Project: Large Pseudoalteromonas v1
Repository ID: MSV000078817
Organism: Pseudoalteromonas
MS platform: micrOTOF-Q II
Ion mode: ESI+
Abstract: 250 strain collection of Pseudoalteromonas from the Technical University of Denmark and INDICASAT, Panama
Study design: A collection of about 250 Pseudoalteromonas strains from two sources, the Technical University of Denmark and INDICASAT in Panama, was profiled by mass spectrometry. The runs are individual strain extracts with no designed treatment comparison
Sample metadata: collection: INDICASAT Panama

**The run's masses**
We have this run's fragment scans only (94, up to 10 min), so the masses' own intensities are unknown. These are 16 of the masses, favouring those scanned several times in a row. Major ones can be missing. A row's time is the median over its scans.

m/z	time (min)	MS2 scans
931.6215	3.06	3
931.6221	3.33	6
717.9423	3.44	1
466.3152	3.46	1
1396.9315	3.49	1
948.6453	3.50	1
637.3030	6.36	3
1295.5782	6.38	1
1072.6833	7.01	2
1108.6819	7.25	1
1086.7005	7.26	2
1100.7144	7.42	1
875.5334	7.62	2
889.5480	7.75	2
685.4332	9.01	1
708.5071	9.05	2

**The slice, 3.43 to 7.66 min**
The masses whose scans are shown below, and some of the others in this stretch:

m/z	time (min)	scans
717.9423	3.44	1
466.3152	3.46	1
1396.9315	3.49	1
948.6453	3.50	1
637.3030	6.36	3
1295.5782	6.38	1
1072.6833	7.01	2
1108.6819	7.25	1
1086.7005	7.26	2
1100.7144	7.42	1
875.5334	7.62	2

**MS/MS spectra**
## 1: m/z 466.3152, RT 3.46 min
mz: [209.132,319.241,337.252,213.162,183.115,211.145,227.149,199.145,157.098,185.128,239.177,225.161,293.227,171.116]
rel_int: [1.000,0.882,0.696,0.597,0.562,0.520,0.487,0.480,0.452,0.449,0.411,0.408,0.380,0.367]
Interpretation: The ion is C26H44NO6+. Much of the strong signal is not assigned to this ion.

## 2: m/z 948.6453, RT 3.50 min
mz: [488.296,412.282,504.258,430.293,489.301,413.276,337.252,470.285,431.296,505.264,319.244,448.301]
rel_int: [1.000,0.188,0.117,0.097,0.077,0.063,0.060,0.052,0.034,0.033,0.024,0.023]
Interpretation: Best ion formula, uncertain: C52H90N3O12+. Another ion of the same compound would help confirm this. (p = 0.84)

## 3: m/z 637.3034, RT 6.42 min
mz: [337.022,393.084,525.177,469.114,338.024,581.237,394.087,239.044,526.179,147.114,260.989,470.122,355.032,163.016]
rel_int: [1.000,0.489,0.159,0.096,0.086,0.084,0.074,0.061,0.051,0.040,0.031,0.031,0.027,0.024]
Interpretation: Likely formula C33H50O8P2 ([M+H]+, ion C33H51O8P2+). (p = 0.79).
Chance of each structure for C33H50O8P2 [M+H]+:
CC(C)(C)c1ccc(OP2(=O)OCC3(CO2)COP(=O)(Oc2ccc(C(C)(C)C)cc2C(C)(C)C)OC3)c(C(C)(C)C)c1 0.48
not listed 0.52
Peaks:
m/z 239.044 C4H17O7P2+
m/z 393.084 C15H23O8P2+
m/z 469.114 C21H27O8P2+
m/z 525.177 C25H35O8P2+
m/z 581.237 C29H43O8P2+ loss of C4H8

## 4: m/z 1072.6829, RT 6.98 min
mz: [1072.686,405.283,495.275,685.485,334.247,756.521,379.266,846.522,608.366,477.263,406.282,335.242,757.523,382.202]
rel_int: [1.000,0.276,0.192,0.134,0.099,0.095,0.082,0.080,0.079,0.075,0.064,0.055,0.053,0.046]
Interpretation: [M+Na]+ of C54H95N7O13; a weak lead is CC(C)CCCCCCCCCCC1CC(O)=NC(CCC(=O)O)C(O)=NC(CC(C)C)C(O)=NC(CC(C)C)C(O)=NC(CC(C)C)C(O)=NC(CC(=O)O)C(O)=NC(CC(C)C)C(O)=NC(C(C)C)C(=O)O1 or something close to it. (p = 0.51)

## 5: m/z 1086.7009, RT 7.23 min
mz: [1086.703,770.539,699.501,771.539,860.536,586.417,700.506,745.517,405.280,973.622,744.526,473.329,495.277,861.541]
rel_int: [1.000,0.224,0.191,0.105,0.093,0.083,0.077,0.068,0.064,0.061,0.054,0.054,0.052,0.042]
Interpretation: Likely formula C55H97N7O13 ([M+Na]+, ion C55H97N7NaO13+). (p = 0.86)

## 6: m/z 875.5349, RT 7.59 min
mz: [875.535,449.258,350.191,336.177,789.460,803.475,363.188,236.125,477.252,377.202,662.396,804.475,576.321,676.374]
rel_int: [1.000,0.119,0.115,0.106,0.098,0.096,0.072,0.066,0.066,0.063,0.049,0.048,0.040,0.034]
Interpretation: Best ion formula, uncertain: C44H76N4NaO12+. (p = 0.64)

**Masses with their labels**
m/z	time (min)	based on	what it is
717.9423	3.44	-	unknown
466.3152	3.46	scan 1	probably C26H44NO6+ (the spectrum may be mixed)
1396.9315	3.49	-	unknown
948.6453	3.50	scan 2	tentatively C52H90N3O12+
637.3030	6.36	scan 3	probably C33H50O8P2 [M+H]+
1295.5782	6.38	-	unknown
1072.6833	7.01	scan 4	tentatively CC(C)CCCCCCCCCCC1CC(O)=NC(CCC(=O)O)C(O)=NC(CC(C)C)C(O)=NC(CC(C)C)C(O)=NC(CC(C)C)C(O)=NC(CC(=O)O)C(O)=NC(CC(C)C)C(O)=NC(C(C)C)C(=O)O1 or an isomer, C54H95N7O13 [M+Na]+
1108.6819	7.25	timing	probably [M+2Na-H]+ of the molecule that gives 1086.7005 (C55H97N7O13)
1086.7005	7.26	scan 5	probably C55H97N7O13 [M+Na]+
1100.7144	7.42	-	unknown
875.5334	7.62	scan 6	tentatively C44H76N4NaO12+

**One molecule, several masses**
- At 7.26 min, 2 masses probably come from one molecule, C55H97N7O13: 1086.7005 [M+Na]+ and 1108.6819 [M+2Na-H]+.